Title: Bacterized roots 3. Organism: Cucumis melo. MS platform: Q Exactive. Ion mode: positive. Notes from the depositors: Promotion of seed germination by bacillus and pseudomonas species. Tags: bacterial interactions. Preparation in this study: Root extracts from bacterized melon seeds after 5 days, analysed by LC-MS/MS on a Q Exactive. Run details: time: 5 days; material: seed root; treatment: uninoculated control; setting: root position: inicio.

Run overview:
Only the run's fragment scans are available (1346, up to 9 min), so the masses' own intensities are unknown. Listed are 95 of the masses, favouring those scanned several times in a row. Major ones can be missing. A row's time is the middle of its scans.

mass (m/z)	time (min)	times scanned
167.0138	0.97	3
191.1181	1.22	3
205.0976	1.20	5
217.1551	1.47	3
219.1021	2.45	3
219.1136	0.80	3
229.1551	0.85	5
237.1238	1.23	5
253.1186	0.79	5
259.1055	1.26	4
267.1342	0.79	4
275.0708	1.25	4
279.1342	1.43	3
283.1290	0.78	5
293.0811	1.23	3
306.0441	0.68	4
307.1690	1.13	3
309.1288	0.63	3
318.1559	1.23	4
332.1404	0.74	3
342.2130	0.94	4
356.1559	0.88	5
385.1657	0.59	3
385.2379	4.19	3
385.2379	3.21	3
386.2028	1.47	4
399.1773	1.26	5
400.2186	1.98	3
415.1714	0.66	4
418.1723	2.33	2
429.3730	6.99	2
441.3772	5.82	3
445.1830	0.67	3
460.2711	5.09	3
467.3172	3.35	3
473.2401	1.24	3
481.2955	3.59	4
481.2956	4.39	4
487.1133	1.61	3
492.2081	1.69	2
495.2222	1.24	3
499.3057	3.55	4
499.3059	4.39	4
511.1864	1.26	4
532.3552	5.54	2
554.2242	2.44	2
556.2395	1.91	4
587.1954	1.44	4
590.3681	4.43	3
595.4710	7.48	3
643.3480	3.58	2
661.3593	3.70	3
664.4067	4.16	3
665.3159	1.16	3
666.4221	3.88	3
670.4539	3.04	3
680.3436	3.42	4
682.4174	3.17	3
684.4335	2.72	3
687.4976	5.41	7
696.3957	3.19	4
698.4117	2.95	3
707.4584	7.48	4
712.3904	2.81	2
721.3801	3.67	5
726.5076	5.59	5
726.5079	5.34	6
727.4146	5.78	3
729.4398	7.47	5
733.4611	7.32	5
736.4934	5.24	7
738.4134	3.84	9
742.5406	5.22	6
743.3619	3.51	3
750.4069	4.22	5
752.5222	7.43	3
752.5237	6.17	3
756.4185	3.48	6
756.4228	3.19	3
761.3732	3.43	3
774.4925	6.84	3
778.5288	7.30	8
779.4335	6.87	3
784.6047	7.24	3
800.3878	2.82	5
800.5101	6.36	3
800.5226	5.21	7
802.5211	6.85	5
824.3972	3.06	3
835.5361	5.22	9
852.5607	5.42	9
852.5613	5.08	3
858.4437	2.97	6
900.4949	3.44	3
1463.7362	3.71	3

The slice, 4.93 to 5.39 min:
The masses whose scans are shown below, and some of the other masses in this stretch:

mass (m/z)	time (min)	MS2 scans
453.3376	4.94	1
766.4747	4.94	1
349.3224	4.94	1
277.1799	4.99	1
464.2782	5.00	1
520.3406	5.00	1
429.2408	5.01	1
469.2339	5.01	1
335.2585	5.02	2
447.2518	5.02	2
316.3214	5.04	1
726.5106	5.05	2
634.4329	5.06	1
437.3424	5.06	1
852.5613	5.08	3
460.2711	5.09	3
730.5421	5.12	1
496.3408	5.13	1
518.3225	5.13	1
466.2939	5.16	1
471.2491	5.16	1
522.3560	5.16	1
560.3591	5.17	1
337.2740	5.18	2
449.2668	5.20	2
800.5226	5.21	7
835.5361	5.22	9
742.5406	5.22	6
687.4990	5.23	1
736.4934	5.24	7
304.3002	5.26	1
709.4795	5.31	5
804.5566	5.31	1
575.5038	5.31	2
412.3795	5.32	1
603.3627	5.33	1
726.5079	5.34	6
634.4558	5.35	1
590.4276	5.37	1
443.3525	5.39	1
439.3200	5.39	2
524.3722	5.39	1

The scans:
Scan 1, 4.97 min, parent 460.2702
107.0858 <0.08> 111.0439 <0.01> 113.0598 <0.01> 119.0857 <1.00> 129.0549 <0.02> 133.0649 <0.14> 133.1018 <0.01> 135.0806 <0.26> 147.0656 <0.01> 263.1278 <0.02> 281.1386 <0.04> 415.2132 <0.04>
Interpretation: Ion formula probably C26H38NO6+. This scan alone may not settle the call. Confidence 0.81.

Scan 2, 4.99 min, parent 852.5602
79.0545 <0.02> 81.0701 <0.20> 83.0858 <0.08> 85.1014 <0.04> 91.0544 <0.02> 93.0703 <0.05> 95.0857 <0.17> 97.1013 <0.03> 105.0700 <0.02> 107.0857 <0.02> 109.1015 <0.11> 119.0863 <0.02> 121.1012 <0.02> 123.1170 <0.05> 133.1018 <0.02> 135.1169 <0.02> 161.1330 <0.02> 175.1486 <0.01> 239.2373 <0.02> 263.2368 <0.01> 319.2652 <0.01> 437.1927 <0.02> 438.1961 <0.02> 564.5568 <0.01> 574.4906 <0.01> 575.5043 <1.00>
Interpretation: Level 3: PI 34:2 | C43H79O13P | [M+NH4]+.

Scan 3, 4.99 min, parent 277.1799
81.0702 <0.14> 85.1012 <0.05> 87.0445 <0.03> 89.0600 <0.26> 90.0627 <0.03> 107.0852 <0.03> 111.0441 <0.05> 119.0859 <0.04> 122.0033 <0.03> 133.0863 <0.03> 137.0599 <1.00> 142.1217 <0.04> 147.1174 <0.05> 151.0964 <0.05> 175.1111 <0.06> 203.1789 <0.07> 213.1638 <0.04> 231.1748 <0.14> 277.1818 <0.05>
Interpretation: Peaks explained: 231.1748 C16H23O+, 137.0599 C8H9O2+, 81.0702 C6H9+. Ion formula C17H25O3+; adduct and structure open. Confidence 1.00.

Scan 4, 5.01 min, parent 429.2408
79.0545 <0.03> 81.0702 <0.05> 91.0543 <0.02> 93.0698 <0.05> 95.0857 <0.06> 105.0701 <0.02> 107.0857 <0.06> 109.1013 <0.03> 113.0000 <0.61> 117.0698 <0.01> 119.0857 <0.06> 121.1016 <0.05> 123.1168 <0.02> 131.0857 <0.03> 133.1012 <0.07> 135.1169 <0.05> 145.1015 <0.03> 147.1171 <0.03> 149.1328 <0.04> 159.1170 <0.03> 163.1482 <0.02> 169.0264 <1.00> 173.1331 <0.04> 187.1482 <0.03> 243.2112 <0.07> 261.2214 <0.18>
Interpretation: Ion formula C22H38O6P+; adduct and structure open. This ion alone may not settle the call. Confidence 0.97.

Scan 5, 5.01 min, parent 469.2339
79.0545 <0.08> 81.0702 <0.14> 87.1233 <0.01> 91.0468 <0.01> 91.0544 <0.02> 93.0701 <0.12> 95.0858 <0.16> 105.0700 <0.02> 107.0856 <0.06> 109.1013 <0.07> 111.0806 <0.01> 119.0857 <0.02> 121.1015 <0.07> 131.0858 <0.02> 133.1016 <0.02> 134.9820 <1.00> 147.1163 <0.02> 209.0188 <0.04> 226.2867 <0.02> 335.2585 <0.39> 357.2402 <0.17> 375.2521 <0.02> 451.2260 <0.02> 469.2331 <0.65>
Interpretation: Peaks explained: 335.2585 C21H35O3+, 134.9820 CH5NaO4P+, 95.0858 C7H11+. Likely formula C22H39O7P ([M+Na]+, ion C22H39NaO7P+). Confidence 0.98.

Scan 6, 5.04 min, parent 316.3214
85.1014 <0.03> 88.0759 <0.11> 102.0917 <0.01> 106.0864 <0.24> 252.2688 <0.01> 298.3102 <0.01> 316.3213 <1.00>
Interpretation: Ion formula C19H42NO2+; adduct and structure open. Confidence 1.00.

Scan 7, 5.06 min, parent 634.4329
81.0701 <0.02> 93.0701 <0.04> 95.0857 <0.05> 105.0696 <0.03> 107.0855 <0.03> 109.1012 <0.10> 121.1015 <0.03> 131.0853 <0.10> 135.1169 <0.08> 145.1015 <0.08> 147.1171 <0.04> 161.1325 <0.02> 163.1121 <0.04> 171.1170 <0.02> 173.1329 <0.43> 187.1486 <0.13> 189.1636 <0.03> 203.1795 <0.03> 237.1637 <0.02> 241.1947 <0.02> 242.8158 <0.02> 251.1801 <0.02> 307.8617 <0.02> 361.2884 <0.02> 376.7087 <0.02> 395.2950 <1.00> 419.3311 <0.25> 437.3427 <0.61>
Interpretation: Fragments: 437.3427 C30H45O2+, 395.2950 C27H39O2+, 187.1486 C14H19+, 173.1329 C13H17+, 131.0853 C10H11+, 109.1012 C8H13+. Likely formula C36H56O8 ([M+NH4]+, ion C36H60NO8+). Confidence 0.72.

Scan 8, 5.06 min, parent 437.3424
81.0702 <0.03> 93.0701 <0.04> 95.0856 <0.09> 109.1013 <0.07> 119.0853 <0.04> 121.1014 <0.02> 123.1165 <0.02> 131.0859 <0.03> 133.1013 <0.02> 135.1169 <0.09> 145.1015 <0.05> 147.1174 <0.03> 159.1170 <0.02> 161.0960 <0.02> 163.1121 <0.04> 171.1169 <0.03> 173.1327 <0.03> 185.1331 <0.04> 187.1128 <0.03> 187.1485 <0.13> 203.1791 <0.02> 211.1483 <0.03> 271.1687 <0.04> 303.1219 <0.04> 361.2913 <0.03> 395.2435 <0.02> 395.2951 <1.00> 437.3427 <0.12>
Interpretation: Ion formula C30H45O2+; adduct and structure open. Confidence 0.98.

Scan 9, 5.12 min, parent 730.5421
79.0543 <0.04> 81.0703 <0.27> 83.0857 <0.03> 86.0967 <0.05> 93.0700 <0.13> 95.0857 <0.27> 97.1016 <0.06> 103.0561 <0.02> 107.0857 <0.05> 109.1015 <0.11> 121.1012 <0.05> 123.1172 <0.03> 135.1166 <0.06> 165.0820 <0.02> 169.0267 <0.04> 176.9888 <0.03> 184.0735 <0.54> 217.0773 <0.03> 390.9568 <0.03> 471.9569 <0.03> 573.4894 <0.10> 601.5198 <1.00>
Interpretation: Fragment formulas: 601.5198 C39H69O4+, 184.0735 C5H15NO4P+. Fragments are those of a phosphatidylcholine. Mass fits PC 32:2, C40H76NO8P, as [M+H]+.

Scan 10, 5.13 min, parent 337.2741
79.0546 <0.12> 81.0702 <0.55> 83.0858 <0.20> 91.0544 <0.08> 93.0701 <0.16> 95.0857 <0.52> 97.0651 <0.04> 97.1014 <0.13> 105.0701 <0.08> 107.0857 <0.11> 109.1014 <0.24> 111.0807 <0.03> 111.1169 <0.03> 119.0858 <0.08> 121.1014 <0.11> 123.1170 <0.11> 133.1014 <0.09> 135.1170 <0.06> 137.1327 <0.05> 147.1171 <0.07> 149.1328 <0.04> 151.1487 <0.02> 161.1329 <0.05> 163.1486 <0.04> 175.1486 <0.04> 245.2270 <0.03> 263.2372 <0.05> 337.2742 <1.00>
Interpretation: Ion formula C21H37O3+; adduct and structure open. Confidence 1.00.

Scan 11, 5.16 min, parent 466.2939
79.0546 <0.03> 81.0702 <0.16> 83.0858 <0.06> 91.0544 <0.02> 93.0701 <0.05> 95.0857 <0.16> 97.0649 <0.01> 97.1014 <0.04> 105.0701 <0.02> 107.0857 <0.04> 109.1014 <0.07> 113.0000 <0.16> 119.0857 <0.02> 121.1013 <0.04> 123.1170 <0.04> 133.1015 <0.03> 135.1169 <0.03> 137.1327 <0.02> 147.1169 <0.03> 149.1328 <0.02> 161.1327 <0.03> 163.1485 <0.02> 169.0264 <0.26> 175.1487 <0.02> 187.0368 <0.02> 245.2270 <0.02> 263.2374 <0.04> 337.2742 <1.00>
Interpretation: [M+NH4]+ of C22H41O7P; a weak lead is CCCCCC=CCC=CCCCCCCCC(=O)OCC(O)COP(=O)(O)OC or something close to it. Confidence 0.52. Class: Glycerophospholipids.

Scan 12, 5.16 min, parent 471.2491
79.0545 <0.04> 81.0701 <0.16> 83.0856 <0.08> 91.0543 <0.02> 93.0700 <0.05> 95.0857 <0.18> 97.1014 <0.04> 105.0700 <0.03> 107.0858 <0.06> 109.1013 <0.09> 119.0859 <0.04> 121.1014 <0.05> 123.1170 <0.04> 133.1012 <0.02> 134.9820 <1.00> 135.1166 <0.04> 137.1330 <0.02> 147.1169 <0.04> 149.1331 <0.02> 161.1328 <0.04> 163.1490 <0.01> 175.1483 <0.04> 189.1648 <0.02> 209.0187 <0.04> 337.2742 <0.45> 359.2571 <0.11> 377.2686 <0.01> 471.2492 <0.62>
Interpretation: Comes out with scan 11, and the two masses fit one molecule, C22H41O7P, as [M+NH4]+ there and [M+Na]+ here. So this ion is probably C22H41NaO7P+.
Chance of each structure for C22H41O7P [M+Na]+:
- CCCCCC=CCC=CCCCCCCCC(=O)OCC(O)COP(=O)(O)OC 43%
- CCCCCC=CCC=CCCCCCCCC(=O)OC(CO)COP(=O)(O)OC (in silico) 6%
- not listed 51%

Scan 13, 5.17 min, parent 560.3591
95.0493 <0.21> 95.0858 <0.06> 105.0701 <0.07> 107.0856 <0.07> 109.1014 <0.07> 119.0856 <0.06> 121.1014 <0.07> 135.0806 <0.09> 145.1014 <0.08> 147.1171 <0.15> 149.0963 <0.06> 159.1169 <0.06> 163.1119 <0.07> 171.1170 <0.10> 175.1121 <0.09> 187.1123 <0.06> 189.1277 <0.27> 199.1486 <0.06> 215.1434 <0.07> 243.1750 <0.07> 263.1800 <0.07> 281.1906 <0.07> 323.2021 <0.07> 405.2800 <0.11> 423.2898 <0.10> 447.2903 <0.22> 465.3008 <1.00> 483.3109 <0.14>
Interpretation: Assigned product ions: 465.3008 C30H41O4+, 447.2903 C30H39O3+, 189.1277 C13H17O+. Likely formula C32H46O7 ([M+NH4]+, ion C32H50NO7+). Confidence 0.99.
Chance of each structure for C32H46O7 [M+NH4]+:
- CC(=O)OC(C)(C)C=CC(=O)C(C)(O)C1C(O)CC2(C)C3CC=C4C(C=C(O)CC4(C)C)C3(C)C(=O)CC12C 9%
- 16-deoxycucurbitacin B, CC(=O)OC(C)(C)C=CC(=O)C(C)(O)C1CCC2(C)C3CC=C4C(CC(O)C(=O)C4(C)C)C3(C)C(=O)CC12C 4%
- CC(=O)OC(C)(C)C=CC(=O)C(C)C1C(O)CC2(C)C3CC=C4C(CC(O)C(=O)C4(C)C)C3(C)C(=O)CC12C (in silico) 3%
- not listed 84%

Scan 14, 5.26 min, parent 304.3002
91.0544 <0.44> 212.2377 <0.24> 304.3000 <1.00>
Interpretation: [M]+ of C21H38N: Benzododecinium, CCCCCCCCCCCC[N+](C)(C)Cc1ccccc1, or an isomer much like it. Confidence 0.97. Class: Benzene and substituted derivatives.

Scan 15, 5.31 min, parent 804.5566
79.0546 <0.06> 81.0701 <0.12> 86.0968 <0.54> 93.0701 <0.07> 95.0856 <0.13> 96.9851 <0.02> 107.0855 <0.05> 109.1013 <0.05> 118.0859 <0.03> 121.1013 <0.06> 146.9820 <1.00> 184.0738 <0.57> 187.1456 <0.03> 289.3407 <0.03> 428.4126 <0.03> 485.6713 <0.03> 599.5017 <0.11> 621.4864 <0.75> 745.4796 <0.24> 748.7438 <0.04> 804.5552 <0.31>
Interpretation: Losses: C3H9N (trimethylamine) to 745.4796. Tentative: PC 36:4 (C44H80NO8P, [M+Na]+).

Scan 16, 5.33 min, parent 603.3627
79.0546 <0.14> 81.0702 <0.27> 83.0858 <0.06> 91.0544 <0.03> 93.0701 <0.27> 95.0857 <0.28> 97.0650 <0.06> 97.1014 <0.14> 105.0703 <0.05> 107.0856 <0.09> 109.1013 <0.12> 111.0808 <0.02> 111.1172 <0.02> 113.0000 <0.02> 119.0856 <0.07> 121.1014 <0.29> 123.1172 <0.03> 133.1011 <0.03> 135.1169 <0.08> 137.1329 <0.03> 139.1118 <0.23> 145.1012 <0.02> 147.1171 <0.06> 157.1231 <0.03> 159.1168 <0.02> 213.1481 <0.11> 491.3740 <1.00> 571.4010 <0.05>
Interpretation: Fragments with one fitting formula: 139.1118 C9H15O+, 95.0857 C7H11+, 93.0701 C7H9+, 81.0702 C6H9+, 79.0546 C6H7+. Formula: undetermined. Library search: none.

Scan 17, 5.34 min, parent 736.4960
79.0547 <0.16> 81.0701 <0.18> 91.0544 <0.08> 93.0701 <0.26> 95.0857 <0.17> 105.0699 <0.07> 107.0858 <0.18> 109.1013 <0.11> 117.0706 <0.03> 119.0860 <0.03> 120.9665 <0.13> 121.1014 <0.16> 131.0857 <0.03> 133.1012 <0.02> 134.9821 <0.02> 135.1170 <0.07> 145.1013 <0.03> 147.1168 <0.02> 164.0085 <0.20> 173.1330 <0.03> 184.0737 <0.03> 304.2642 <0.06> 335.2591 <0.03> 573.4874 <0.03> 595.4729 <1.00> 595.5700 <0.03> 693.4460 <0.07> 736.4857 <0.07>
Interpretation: Ion formula probably C41H71NO8P+. This scan alone may not settle the call. Confidence 0.51.

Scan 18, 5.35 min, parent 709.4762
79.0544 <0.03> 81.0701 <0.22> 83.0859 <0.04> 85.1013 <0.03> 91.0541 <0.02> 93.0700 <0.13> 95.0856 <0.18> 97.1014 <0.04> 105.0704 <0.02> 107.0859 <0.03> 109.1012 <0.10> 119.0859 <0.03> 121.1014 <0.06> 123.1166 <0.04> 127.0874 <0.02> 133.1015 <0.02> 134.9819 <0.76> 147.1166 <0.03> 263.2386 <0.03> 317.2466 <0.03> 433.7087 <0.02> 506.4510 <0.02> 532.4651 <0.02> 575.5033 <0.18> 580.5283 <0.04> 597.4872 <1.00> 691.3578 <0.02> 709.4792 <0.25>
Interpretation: Likely formula C38H71O8P ([M+Na]+, ion C38H71NaO8P+). Confidence 0.98.

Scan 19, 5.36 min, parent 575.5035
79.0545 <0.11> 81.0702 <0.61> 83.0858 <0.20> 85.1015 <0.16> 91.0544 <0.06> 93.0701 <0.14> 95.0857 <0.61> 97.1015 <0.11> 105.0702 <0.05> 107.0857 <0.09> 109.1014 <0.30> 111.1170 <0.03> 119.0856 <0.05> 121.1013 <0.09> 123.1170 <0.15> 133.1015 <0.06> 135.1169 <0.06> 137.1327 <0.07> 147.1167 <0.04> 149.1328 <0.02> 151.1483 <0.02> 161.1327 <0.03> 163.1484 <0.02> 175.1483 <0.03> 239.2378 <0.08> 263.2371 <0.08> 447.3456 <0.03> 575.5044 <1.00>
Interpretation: Ion formula probably C37H67O4+. The call may need more than this one scan. Confidence 0.65.

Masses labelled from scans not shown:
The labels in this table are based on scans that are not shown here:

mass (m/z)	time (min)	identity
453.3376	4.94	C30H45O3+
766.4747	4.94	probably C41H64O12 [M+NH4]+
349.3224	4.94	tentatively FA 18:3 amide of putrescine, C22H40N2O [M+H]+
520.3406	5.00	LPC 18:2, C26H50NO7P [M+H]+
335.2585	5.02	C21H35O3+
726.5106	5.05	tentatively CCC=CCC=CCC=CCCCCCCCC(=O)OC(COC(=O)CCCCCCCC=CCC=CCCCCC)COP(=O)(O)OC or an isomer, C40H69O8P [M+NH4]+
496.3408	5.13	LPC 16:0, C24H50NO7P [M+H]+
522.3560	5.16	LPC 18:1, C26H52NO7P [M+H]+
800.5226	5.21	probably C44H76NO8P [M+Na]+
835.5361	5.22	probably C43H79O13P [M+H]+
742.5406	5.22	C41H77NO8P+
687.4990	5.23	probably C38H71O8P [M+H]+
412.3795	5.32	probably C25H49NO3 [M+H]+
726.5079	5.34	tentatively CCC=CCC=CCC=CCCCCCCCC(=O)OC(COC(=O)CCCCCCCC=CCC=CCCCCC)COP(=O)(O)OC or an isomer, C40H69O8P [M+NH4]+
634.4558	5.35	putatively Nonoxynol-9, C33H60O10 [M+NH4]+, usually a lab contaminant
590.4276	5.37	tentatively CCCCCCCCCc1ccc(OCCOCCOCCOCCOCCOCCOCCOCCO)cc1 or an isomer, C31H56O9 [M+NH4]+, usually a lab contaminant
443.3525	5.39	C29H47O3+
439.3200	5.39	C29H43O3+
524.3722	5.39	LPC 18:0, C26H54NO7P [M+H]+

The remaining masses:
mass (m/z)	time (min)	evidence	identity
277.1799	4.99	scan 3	C17H25O3+
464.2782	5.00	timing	probably [M+NH4]+ of the molecule that gives 469.2339 (C22H39O7P)
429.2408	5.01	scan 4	probably C22H38O6P+
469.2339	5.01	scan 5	probably C22H39O7P [M+Na]+
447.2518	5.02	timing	probably [M+H]+ of the molecule that gives 469.2339 (C22H39O7P)
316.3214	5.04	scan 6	C19H42NO2+
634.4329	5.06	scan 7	probably C36H56O8 [M+NH4]+
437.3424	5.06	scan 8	C30H45O2+
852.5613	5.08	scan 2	PI 34:2, C43H79O13P [M+NH4]+
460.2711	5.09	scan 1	tentatively C26H38NO6+
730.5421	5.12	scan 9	PC 32:2, C40H76NO8P [M+H]+
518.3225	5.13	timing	probably [M+Na]+ of the molecule that gives 496.3408 (LPC 16:0)
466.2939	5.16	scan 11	tentatively CCCCCC=CCC=CCCCCCCCC(=O)OCC(O)COP(=O)(O)OC or an isomer, C22H41O7P [M+NH4]+
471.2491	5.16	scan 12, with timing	probably [M+Na]+ of the molecule that gives 466.2939 (tentatively CCCCCC=CCC=CCCCCCCCC(=O)OCC(O)COP(=O)(O)OC or an isomer)
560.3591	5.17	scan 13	probably C32H46O7 [M+NH4]+
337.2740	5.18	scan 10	C21H37O3+
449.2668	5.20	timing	probably [M+H]+ of the molecule that gives 466.2939 (tentatively CCCCCC=CCC=CCCCCCCCC(=O)OCC(O)COP(=O)(O)OC or an isomer)
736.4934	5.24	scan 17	tentatively C41H71NO8P+
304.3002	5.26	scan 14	Benzododecinium or an isomer, C21H38N [M]+, usually a lab contaminant
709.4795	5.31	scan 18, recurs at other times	probably C38H71O8P [M+Na]+ (perhaps background, or a peak's tail)
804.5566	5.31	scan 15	tentatively PC 36:4 or an isomer, C44H80NO8P [M+Na]+
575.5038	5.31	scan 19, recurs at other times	tentatively C37H67O4+ (perhaps background, or a peak's tail)
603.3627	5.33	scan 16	unlabelled

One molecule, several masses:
- At 5.01 min, 3 masses probably come from one molecule, C22H39O7P: 469.2339 [M+Na]+, 447.2518 [M+H]+ and 464.2782 [M+NH4]+.
- At 5.13 min, 2 masses probably come from one molecule, LPC 16:0 (C24H50NO7P): 496.3408 [M+H]+ and 518.3225 [M+Na]+.
- At 5.16 min, 3 masses probably come from one molecule, tentatively CCCCCC=CCC=CCCCCCCCC(=O)OCC(O)COP(=O)(O)OC or an isomer (C22H41O7P): 466.2939 [M+NH4]+, 449.2668 [M+H]+ and 471.2491 [M+Na]+.